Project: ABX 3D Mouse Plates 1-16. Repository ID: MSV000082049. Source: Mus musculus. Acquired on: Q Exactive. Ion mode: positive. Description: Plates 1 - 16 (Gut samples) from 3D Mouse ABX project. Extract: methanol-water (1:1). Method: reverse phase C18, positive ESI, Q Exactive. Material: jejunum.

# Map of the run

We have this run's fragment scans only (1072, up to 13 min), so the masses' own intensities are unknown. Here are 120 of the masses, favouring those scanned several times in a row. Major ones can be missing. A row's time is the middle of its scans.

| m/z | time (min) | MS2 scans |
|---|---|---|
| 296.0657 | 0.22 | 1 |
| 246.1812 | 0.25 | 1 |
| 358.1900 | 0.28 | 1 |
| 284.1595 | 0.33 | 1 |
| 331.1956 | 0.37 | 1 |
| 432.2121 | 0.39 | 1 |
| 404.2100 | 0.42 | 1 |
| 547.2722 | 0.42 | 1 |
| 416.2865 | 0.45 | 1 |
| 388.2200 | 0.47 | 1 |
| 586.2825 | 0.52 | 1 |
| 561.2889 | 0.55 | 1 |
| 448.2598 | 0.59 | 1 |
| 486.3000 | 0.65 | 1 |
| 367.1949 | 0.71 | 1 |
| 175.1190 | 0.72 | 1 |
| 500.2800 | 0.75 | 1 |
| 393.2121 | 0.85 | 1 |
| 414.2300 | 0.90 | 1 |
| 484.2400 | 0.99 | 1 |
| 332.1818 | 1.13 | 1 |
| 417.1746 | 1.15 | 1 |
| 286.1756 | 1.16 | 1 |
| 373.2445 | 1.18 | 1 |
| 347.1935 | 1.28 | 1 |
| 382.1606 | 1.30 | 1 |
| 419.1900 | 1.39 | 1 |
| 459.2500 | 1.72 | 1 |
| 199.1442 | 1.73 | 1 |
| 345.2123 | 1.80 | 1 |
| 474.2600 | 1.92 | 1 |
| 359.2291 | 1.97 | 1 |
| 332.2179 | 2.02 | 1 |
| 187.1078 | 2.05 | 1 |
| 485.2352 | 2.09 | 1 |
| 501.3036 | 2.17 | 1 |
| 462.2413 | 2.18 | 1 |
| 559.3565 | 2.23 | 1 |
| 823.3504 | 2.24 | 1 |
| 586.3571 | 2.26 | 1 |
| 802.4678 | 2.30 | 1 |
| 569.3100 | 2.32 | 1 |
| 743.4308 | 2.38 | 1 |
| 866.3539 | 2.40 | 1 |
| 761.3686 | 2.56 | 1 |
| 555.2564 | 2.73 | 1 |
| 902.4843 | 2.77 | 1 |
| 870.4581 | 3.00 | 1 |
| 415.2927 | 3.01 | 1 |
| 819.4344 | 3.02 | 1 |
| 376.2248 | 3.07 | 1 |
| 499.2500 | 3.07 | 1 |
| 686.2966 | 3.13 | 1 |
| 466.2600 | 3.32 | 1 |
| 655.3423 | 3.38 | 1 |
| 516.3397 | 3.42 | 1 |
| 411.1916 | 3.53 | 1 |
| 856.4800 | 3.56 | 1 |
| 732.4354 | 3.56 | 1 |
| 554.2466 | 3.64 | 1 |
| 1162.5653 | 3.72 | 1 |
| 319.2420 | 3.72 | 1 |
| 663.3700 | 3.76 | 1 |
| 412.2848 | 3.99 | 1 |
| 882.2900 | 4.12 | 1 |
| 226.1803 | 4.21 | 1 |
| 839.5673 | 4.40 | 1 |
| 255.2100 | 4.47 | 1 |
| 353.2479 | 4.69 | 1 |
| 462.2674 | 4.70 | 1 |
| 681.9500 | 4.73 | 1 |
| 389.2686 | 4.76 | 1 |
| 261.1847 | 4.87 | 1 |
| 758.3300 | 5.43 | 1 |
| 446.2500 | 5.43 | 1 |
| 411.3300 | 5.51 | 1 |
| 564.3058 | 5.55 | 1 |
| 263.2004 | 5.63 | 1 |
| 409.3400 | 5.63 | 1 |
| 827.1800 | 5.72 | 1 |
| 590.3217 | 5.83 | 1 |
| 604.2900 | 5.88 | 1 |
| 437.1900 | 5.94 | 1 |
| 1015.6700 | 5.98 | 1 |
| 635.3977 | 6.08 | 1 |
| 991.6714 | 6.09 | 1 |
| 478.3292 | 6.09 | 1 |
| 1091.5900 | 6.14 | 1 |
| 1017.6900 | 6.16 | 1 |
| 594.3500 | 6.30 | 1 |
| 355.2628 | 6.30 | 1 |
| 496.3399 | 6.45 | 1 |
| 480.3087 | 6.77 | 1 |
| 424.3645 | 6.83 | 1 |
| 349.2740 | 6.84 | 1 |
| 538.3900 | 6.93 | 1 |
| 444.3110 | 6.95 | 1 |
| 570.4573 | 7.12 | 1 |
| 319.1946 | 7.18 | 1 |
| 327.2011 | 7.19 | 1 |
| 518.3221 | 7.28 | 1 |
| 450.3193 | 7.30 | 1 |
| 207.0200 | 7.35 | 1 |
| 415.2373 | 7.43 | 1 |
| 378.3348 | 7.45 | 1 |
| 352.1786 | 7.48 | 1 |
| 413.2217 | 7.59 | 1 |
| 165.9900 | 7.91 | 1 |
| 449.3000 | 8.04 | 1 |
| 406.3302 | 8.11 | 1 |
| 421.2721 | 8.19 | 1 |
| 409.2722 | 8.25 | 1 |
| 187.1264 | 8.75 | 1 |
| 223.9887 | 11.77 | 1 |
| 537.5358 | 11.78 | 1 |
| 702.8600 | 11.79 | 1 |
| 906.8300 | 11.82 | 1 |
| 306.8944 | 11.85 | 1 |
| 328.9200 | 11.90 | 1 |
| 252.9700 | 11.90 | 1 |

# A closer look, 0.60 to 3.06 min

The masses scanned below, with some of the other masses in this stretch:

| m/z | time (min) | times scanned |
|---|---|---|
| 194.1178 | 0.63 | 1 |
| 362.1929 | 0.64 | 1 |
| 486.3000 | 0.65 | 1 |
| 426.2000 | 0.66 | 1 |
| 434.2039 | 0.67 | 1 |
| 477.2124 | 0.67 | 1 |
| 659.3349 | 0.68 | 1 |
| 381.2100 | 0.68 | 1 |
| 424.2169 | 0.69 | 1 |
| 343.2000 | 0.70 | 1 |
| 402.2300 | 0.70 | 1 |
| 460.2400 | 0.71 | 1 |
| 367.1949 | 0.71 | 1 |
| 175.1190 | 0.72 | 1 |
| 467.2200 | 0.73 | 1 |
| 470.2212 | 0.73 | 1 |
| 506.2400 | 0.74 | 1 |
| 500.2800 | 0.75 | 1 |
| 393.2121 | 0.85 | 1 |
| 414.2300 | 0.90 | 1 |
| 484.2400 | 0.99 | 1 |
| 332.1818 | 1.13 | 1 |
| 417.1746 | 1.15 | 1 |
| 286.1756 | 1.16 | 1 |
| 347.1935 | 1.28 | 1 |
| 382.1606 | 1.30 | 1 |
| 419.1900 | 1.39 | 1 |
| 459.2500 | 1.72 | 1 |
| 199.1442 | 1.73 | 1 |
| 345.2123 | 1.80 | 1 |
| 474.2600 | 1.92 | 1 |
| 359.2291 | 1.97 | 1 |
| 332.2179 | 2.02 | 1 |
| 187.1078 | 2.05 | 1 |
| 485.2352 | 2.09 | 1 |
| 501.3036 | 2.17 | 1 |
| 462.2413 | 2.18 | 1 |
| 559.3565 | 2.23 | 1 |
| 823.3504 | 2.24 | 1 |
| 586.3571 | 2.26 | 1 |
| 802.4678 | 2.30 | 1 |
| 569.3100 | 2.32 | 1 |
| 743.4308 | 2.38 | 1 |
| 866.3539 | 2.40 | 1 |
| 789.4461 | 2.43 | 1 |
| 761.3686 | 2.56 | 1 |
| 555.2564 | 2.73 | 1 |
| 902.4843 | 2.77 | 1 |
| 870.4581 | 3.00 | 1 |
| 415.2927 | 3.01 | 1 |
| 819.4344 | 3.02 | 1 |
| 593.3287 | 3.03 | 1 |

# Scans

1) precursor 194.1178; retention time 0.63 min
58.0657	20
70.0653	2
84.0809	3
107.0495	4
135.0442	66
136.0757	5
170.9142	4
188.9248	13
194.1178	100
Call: Tentatively (4-carboxyphenyl)methyl-trimethylazanium, C[N+](C)(C)Cc1ccc(C(=O)O)cc1 or a related isomer (C11H16NO2, [M]+). (p = 0.51).
Candidates for C11H16NO2 [M]+, with the chance of each:
- (4-carboxyphenyl)methyl-trimethylazanium, C[N+](C)(C)Cc1ccc(C(=O)O)cc1, p=0.42
- (3-carboxyphenyl)methyl-trimethylazanium, C[N+](C)(C)Cc1cccc(C(=O)O)c1, p=0.03
- other, p=0.55
Peak assignments:
- 194.1178 = C11H16NO2+ (precursor)
- 136.0757 = C8H10NO+ (C3H6O lost)
- 135.0442 = C8H7O2+ (C3H9N lost)
- 107.0495 = C7H7O+ (C4H9NO lost)
- 84.0809 = C5H10N+
- 58.0657 = C3H8N+

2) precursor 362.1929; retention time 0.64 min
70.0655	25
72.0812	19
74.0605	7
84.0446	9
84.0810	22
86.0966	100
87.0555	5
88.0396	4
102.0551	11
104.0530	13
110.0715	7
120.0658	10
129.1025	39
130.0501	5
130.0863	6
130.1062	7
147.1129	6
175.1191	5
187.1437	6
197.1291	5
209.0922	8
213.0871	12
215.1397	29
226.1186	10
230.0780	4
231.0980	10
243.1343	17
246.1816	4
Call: Ion C15H28N3O7+, likely [M+H]+ of C15H27N3O7; structure open. (p = 0.87).
Peak assignments:
- 246.1816 = C11H24N3O3+
- 243.1343 = C11H19N2O4+
- 231.0980 = C9H15N2O5+
- 230.0780 = C8H12N3O5+
- 226.1186 = C10H16N3O3+
- 215.1397 = C10H19N2O3+
- 213.0871 = C9H13N2O4+
- 197.1291 = C10H17N2O2+
- 187.1437 = C9H19N2O2+
- 147.1129 = C6H15N2O2+
- 130.0863 = C6H12NO2+
- 130.0501 = C5H8NO3+
- 120.0658 = C4H10NO3+
- 110.0715 = C5H8N3+
- 102.0551 = C4H8NO2+
- 88.0396 = C3H6NO2+
- 87.0555 = C3H7N2O+
- 86.0966 = C5H12N+
- 84.0810 = C5H10N+
- 84.0446 = C4H6NO+
- 74.0605 = C3H8NO+
- 72.0812 = C4H10N+
- 70.0655 = C4H8N+

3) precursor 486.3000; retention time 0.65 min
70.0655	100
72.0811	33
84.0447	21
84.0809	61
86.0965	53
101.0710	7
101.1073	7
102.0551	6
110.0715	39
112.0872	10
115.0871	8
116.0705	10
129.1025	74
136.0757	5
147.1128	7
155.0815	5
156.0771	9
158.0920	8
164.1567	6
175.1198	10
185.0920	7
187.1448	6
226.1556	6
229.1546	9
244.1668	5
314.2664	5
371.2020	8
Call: Low-mass fragments fit 158.0920 C6H12N3O2+, 155.0815 C7H11N2O2+, 147.1128 C6H15N2O2+, 136.0757 C8H10NO+, 116.0705 C5H10NO2+, 115.0871 C5H11N2O+, 112.0872 C5H10N3+, 110.0715 C5H8N3+, 102.0551 C4H8NO2+, 101.1073 C5H13N2+, 101.0710 C4H9N2O+, 86.0965 C5H12N+, 84.0809 C5H10N+, 84.0447 C4H6NO+, 72.0811 C4H10N+, 70.0655 C4H8N+. Often a marker: 110.0715 (histidine immonium), 86.0965 (leucine or isoleucine immonium), 84.0809 (lysine or pipecolate immonium); isomers are possible. Tentative formulas, best first: C24H44N3O5S+, score 0.46.

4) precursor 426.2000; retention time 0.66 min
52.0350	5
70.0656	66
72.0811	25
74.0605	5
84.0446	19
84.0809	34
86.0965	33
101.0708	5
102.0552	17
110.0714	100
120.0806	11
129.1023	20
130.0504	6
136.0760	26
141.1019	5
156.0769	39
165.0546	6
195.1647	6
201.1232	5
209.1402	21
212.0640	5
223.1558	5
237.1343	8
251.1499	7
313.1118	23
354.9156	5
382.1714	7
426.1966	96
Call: Low-mass fragments fit 156.0769 C6H10N3O2+, 136.0760 C8H10NO+, 130.0504 C5H8NO3+, 120.0806 C8H10N+, 110.0714 C5H8N3+, 102.0552 C4H8NO2+, 86.0965 C5H12N+, 84.0809 C5H10N+, 84.0446 C4H6NO+, 72.0811 C4H10N+, 70.0656 C4H8N+. Often a marker: 136.0760 (tyrosine immonium), 110.0714 (histidine immonium), 86.0965 (leucine or isoleucine immonium); isomers are possible.

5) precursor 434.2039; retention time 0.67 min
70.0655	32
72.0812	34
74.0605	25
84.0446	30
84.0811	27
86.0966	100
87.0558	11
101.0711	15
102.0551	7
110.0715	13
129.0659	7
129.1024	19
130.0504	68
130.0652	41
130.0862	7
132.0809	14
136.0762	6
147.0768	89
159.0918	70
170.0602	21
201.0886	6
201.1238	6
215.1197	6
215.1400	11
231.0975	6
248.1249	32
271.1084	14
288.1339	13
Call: Likely CC(O)C(NC(=O)C(N)Cc1c[nH]c2ccccc12)C(=O)NC(CCC(N)=O)C(=O)O or a close isomer (C20H27N5O6, [M+H]+). (p = 0.74).
Peak assignments:
- 288.1339 = C15H18N3O3+
- 271.1084 = C15H15N2O3+
- 248.1249 = C9H18N3O5+
- 231.0975 = C9H15N2O5+
- 215.1400 = C10H19N2O3+
- 201.1238 = C9H17N2O3+
- 170.0602 = C11H8NO+
- 159.0918 = C10H11N2+
- 147.0768 = C5H11N2O3+
- 136.0762 = C8H10NO+
- 132.0809 = C9H10N+
- 130.0862 = C6H12NO2+
- 130.0652 = C9H8N+
- 130.0504 = C5H8NO3+
- 129.0659 = C5H9N2O2+
- 110.0715 = C5H8N3+
- 102.0551 = C4H8NO2+
- 101.0711 = C4H9N2O+
- 87.0558 = C3H7N2O+
- 86.0966 = C5H12N+
- 84.0811 = C5H10N+
- 84.0446 = C4H6NO+
- 74.0605 = C3H8NO+
- 72.0812 = C4H10N+
- 70.0655 = C4H8N+

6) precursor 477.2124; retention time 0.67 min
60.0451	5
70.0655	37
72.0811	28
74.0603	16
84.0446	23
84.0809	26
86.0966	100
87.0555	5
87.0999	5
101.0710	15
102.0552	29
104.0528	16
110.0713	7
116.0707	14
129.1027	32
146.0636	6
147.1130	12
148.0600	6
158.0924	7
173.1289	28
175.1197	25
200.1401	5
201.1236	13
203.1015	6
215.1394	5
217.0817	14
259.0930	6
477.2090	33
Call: Ion C18H33N6O7S+, likely [M+H]+ of C18H32N6O7S; structure open. (p = 0.82). Class: Polypeptides. This scan alone may not settle the call.
Peak assignments:
- 477.2090 = C18H33N6O7S+ (precursor)
- 217.0817 = C8H13N2O5+
- 215.1394 = C10H19N2O3+
- 201.1236 = C9H17N2O3+
- 200.1401 = C9H18N3O2+
- 175.1197 = C6H15N4O2+
- 173.1289 = C8H17N2O2+
- 158.0924 = C6H12N3O2+
- 148.0600 = C5H10NO4+
- 147.1130 = C6H15N2O2+
- 146.0636 = C6H12NOS+
- 116.0707 = C5H10NO2+
- 110.0713 = C5H8N3+
- 104.0528 = C4H10NS+
- 102.0552 = C4H8NO2+
- 101.0710 = C4H9N2O+
- 87.0555 = C3H7N2O+
- 86.0966 = C5H12N+
- 84.0809 = C5H10N+
- 84.0446 = C4H6NO+
- 74.0603 = C3H8NO+
- 72.0811 = C4H10N+
- 70.0655 = C4H8N+
- 60.0451 = C2H6NO+

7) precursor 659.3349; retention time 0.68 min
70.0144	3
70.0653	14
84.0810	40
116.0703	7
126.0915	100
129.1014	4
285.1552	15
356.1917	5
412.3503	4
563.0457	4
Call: Tentative composition C27H47N8O11+. This scan alone may not settle the call. (p = 0.75).
Peak assignments:
- 126.0915 = C7H12NO+
- 116.0703 = C5H10NO2+
- 84.0810 = C5H10N+
- 70.0653 = C4H8N+

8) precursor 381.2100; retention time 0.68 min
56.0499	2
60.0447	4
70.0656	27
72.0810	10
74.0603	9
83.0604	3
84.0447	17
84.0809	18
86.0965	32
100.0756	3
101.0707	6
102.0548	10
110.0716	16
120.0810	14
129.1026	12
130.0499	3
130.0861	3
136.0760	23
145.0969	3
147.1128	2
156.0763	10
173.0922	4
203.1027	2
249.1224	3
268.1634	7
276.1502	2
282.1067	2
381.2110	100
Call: Tentative composition C16H30N4NaO5+. This ion alone may not settle the call. (p = 0.53).
Peak assignments:
- 381.2110 = C16H30N4NaO5+ (precursor)
- 282.1067 = C10H17N3NaO5+ (C6H13N lost)
- 268.1634 = C11H23N3NaO3+
- 249.1224 = C11H18N2NaO3+
- 203.1027 = C8H15N2O4+
- 173.0922 = C7H13N2O3+
- 156.0763 = C6H10N3O2+
- 147.1128 = C6H15N2O2+
- 145.0969 = C6H13N2O2+
- 136.0760 = C8H10NO+
- 130.0861 = C6H12NO2+
- 130.0499 = C5H8NO3+
- 120.0810 = C8H10N+
- 110.0716 = C5H8N3+
- 102.0548 = C4H8NO2+
- 101.0707 = C4H9N2O+
- 100.0756 = C5H10NO+
- 86.0965 = C5H12N+
- 84.0809 = C5H10N+
- 84.0447 = C4H6NO+
- 83.0604 = C4H7N2+
- 74.0603 = C3H8NO+
- 72.0810 = C4H10N+
- 70.0656 = C4H8N+
- 60.0447 = C2H6NO+
- 56.0499 = C3H6N+

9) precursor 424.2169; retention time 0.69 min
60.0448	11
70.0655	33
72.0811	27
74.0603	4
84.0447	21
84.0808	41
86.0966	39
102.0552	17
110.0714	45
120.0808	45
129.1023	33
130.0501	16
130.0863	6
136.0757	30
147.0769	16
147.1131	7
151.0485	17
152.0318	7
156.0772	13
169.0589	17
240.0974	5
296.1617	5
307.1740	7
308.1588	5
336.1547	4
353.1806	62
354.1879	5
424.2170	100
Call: Ion C17H31N5NaO6+, likely [M+Na]+ of C17H31N5O6; structure open. (p = 0.90). Class: Polypeptides. This scan alone may not settle the call.
Candidates for C17H31N5O6 [M+Na]+, with the chance of each:
- CCC(C)C(NC(=O)C(C)NC(=O)C(N)CCC(N)=O)C(=O)NC(C)C(=O)O (in silico), p=0.11
- CC(C)CC(NC(=O)C(C)NC(=O)C(N)CCC(N)=O)C(=O)NC(C)C(=O)O (in silico), p=0.04
- other, p=0.85
Peak assignments:
- 424.2170 = C17H31N5NaO6+ (precursor)
- 353.1806 = C14H26N4NaO5+ (C3H5NO lost)
- 308.1588 = C13H23N3NaO4+
- 307.1740 = C13H24N4NaO3+
- 296.1617 = C14H22N3O4+
- 240.0974 = C10H14N3O4+
- 169.0589 = C5H10N2NaO3+
- 156.0772 = C6H10N3O2+
- 152.0318 = C5H7NNaO3+
- 151.0485 = C5H8N2NaO2+
- 147.1131 = C6H15N2O2+
- 147.0769 = C5H11N2O3+
- 136.0757 = C8H10NO+
- 130.0863 = C6H12NO2+
- 130.0501 = C5H8NO3+
- 120.0808 = C8H10N+
- 110.0714 = C5H8N3+
- 102.0552 = C4H8NO2+
- 86.0966 = C5H12N+
- 84.0808 = C5H10N+
- 84.0447 = C4H6NO+
- 74.0603 = C3H8NO+
- 72.0811 = C4H10N+
- 70.0655 = C4H8N+
- 60.0448 = C2H6NO+

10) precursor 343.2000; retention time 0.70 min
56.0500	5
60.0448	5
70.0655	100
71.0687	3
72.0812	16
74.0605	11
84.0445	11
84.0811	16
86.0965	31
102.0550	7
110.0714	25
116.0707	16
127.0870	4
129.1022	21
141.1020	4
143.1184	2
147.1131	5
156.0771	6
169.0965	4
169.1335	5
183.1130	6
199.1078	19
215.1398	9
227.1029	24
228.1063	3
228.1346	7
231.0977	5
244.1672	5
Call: Low-mass fragments fit 116.0707 C5H10NO2+, 110.0714 C5H8N3+, 102.0550 C4H8NO2+, 86.0965 C5H12N+, 84.0811 C5H10N+, 84.0445 C4H6NO+, 74.0605 C3H8NO+, 72.0812 C4H10N+, 70.0655 C4H8N+, 60.0448 C2H6NO+, 56.0500 C3H6N+. Often a marker: 110.0714 (histidine immonium), 86.0965 (leucine or isoleucine immonium), 84.0811 (lysine or pipecolate immonium); isomers are possible.

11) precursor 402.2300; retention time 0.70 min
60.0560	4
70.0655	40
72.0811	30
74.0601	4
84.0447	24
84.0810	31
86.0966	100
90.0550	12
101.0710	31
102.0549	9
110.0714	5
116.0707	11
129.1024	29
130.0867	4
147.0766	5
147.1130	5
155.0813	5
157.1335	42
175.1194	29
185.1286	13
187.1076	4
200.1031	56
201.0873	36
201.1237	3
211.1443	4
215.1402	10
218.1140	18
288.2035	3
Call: Low-mass fragments fit 116.0707 C5H10NO2+, 110.0714 C5H8N3+, 102.0549 C4H8NO2+, 101.0710 C4H9N2O+, 90.0550 C3H8NO2+, 86.0966 C5H12N+, 84.0810 C5H10N+, 84.0447 C4H6NO+, 72.0811 C4H10N+, 70.0655 C4H8N+. Often a marker: 86.0966 (leucine or isoleucine immonium), 84.0810 (lysine or pipecolate immonium), 84.0447 (glutamate or glutamine fragment); isomers are possible.

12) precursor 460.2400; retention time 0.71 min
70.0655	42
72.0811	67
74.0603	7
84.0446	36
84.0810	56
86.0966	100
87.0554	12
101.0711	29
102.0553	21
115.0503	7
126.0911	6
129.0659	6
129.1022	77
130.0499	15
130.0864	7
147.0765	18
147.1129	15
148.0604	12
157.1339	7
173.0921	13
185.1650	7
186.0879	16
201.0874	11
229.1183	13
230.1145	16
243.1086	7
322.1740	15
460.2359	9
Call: Ion C19H34N5O8+, likely [M+H]+ of C19H33N5O8; structure open. (p = 0.88).
Peak assignments:
- 460.2359 = C19H34N5O8+ (precursor)
- 230.1145 = C9H16N3O4+
- 229.1183 = C10H17N2O4+
- 201.0874 = C8H13N2O4+
- 186.0879 = C7H12N3O3+
- 185.1650 = C10H21N2O+
- 173.0921 = C7H13N2O3+
- 157.1339 = C8H17N2O+
- 148.0604 = C5H10NO4+
- 147.1129 = C6H15N2O2+
- 147.0765 = C5H11N2O3+
- 130.0864 = C6H12NO2+
- 130.0499 = C5H8NO3+
- 129.0659 = C5H9N2O2+
- 126.0911 = C7H12NO+
- 115.0503 = C4H7N2O2+
- 102.0553 = C4H8NO2+
- 101.0711 = C4H9N2O+
- 87.0554 = C3H7N2O+
- 86.0966 = C5H12N+
- 84.0810 = C5H10N+
- 84.0446 = C4H6NO+
- 74.0603 = C3H8NO+
- 72.0811 = C4H10N+
- 70.0655 = C4H8N+

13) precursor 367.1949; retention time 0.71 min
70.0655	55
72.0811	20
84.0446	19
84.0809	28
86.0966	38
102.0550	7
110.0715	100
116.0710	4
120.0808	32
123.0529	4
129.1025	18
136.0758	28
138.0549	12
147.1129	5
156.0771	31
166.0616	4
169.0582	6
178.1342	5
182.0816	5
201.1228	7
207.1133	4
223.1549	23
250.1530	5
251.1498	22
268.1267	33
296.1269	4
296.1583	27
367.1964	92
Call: Ion C15H28N4NaO5+, likely [M+Na]+ of C15H28N4O5; structure open. This ion alone may not settle the call. (p = 0.89).
Peak assignments:
- 367.1964 = C15H28N4NaO5+ (precursor)
- 296.1583 = C12H23N3NaO4+ (C3H5NO lost)
- 268.1267 = C10H19N3NaO4+ (C5H9NO lost)
- 251.1498 = C12H19N4O2+
- 250.1530 = C11H21N3NaO2+
- 207.1133 = C11H15N2O2+
- 201.1228 = C9H17N2O3+
- 182.0816 = C9H12NO3+
- 178.1342 = C10H16N3+
- 169.0582 = C5H10N2NaO3+
- 166.0616 = C7H8N3O2+
- 156.0771 = C6H10N3O2+
- 147.1129 = C6H15N2O2+
- 138.0549 = C7H8NO2+
- 136.0758 = C8H10NO+
- 123.0529 = C4H8N2NaO+
- 120.0808 = C8H10N+
- 110.0715 = C5H8N3+
- 102.0550 = C4H8NO2+
- 86.0966 = C5H12N+
- 84.0809 = C5H10N+
- 84.0446 = C4H6NO+
- 72.0811 = C4H10N+
- 70.0655 = C4H8N+

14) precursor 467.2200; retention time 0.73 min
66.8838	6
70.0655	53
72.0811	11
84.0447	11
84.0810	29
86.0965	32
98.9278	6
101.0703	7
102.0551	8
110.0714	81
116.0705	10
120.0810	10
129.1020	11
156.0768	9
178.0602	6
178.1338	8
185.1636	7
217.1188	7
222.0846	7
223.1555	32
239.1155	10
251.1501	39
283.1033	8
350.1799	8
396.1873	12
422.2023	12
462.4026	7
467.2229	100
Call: Low-mass fragments fit 156.0768 C6H10N3O2+, 120.0810 C8H10N+, 116.0705 C5H10NO2+, 110.0714 C5H8N3+, 102.0551 C4H8NO2+, 101.0703 C4H9N2O+, 86.0965 C5H12N+, 84.0810 C5H10N+, 84.0447 C4H6NO+, 72.0811 C4H10N+, 70.0655 C4H8N+. Often a marker: 110.0714 (histidine immonium), 86.0965 (leucine or isoleucine immonium), 84.0810 (lysine or pipecolate immonium); isomers are possible.

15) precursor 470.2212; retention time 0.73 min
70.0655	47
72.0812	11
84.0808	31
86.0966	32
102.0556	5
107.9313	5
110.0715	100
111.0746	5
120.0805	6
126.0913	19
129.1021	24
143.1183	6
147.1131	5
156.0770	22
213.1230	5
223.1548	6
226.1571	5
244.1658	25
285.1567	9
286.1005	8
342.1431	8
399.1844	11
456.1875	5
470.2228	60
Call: Low-mass fragments fit 156.0770 C6H10N3O2+, 147.1131 C6H15N2O2+, 143.1183 C7H15N2O+, 120.0805 C8H10N+, 110.0715 C5H8N3+, 102.0556 C4H8NO2+, 86.0966 C5H12N+, 84.0808 C5H10N+, 72.0812 C4H10N+, 70.0655 C4H8N+. Often a marker: 110.0715 (histidine immonium), 86.0966 (leucine or isoleucine immonium), 84.0808 (lysine or pipecolate immonium); isomers are possible.

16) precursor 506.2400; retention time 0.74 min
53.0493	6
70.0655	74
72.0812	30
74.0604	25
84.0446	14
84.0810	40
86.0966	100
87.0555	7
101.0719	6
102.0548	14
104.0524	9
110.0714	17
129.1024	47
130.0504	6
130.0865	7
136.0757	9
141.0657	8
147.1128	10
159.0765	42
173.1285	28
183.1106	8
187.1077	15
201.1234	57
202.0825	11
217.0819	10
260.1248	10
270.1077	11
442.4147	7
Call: Low-mass fragments fit 159.0765 C6H11N2O3+, 147.1128 C6H15N2O2+, 141.0657 C6H9N2O2+, 136.0757 C8H10NO+, 130.0865 C6H12NO2+, 130.0504 C5H8NO3+, 110.0714 C5H8N3+, 102.0548 C4H8NO2+, 87.0555 C3H7N2O+, 86.0966 C5H12N+, 84.0810 C5H10N+, 84.0446 C4H6NO+, 74.0604 C3H8NO+, 72.0812 C4H10N+, 70.0655 C4H8N+. Often a marker: 110.0714 (histidine immonium), 86.0966 (leucine or isoleucine immonium), 84.0810 (lysine or pipecolate immonium); isomers are possible. Tentative formulas, best first: C27H32N5O5+, score 0.09.

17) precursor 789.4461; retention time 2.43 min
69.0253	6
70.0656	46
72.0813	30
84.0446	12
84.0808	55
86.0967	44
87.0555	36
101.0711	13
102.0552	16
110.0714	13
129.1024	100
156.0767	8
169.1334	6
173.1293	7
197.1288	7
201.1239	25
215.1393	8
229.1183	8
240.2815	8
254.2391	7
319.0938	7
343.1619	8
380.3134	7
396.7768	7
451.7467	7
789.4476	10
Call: Low-mass fragments fit 156.0767 C6H10N3O2+, 110.0714 C5H8N3+, 102.0552 C4H8NO2+, 101.0711 C4H9N2O+, 87.0555 C3H7N2O+, 86.0967 C5H12N+, 84.0808 C5H10N+, 84.0446 C4H6NO+, 72.0813 C4H10N+, 70.0656 C4H8N+. Often a marker: 86.0967 (leucine or isoleucine immonium), 84.0808 (lysine or pipecolate immonium), 70.0656 (proline immonium); isomers are possible.

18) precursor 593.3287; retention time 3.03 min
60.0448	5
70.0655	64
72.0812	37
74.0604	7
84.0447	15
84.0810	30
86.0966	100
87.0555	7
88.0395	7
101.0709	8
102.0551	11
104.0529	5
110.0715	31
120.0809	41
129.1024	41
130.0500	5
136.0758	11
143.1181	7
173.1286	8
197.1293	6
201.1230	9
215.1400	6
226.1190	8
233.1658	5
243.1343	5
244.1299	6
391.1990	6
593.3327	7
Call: Tentative composition C28H45N6O8+. This ion alone may not settle the call. (p = 0.76).
Peak assignments:
- 593.3327 = C28H45N6O8+ (precursor)
- 391.1990 = C19H27N4O5+
- 244.1299 = C10H18N3O4+
- 243.1343 = C11H19N2O4+
- 233.1658 = C14H21N2O+
- 226.1190 = C10H16N3O3+
- 215.1400 = C10H19N2O3+
- 201.1230 = C9H17N2O3+
- 197.1293 = C10H17N2O2+
- 173.1286 = C8H17N2O2+
- 143.1181 = C7H15N2O+
- 136.0758 = C8H10NO+
- 130.0500 = C5H8NO3+
- 120.0809 = C8H10N+
- 110.0715 = C5H8N3+
- 102.0551 = C4H8NO2+
- 101.0709 = C4H9N2O+
- 88.0395 = C3H6NO2+
- 87.0555 = C3H7N2O+
- 86.0966 = C5H12N+
- 84.0810 = C5H10N+
- 84.0447 = C4H6NO+
- 74.0604 = C3H8NO+
- 72.0812 = C4H10N+
- 70.0655 = C4H8N+
- 60.0448 = C2H6NO+

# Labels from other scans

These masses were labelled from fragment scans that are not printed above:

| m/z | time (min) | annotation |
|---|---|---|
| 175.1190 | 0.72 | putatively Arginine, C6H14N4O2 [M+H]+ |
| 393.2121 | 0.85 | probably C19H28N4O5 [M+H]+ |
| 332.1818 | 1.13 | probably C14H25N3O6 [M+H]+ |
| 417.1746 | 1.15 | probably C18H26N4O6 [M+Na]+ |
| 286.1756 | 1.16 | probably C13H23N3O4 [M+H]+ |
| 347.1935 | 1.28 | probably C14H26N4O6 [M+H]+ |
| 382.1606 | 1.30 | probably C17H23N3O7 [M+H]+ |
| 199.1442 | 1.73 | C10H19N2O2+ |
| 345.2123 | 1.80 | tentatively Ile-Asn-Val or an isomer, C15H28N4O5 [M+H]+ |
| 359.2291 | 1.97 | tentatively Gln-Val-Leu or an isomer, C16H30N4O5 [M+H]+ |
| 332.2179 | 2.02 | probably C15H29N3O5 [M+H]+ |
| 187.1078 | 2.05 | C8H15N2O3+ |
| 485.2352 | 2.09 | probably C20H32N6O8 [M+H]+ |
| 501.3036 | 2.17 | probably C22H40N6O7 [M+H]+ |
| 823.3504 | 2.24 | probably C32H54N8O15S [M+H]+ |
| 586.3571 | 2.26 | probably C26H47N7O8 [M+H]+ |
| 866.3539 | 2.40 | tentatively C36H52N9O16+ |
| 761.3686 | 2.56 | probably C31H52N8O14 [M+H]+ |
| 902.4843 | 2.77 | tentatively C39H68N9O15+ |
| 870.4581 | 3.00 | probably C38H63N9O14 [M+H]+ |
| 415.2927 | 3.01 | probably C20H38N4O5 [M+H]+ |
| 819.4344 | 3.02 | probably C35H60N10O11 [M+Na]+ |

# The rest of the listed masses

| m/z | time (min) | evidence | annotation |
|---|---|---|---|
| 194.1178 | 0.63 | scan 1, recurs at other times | tentatively (4-carboxyphenyl)methyl-trimethylazanium or an isomer, C11H16NO2 [M]+, usually a lab contaminant (perhaps background, or a peak's tail) |
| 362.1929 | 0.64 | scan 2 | probably C15H27N3O7 [M+H]+ |
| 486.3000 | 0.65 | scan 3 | unlabelled |
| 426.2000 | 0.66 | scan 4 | unlabelled |
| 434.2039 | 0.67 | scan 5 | likely CC(O)C(NC(=O)C(N)Cc1c[nH]c2ccccc12)C(=O)NC(CCC(N)=O)C(=O)O or an isomer, C20H27N5O6 [M+H]+ |
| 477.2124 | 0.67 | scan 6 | probably C18H32N6O7S [M+H]+ |
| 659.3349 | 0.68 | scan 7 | tentatively C27H47N8O11+ |
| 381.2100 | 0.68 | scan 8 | tentatively C16H30N4NaO5+ |
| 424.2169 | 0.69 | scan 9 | probably C17H31N5O6 [M+Na]+ |
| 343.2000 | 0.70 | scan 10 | unlabelled |
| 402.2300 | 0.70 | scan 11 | unlabelled |
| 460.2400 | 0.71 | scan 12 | probably C19H33N5O8 [M+H]+ |
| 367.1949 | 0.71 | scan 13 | probably C15H28N4O5 [M+Na]+ |
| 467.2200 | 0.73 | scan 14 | unlabelled |
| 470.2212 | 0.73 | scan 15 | unlabelled |
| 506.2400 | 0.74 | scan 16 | unlabelled |
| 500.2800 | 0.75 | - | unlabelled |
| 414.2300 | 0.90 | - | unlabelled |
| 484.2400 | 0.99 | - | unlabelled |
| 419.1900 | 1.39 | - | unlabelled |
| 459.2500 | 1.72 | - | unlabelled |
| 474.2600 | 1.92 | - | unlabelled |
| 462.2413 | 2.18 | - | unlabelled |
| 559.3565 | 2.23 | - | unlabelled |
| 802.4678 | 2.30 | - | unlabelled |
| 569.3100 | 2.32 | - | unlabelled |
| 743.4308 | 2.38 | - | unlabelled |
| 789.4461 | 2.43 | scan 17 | unlabelled |
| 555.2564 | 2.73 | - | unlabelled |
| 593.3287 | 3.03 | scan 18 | tentatively C28H45N6O8+ |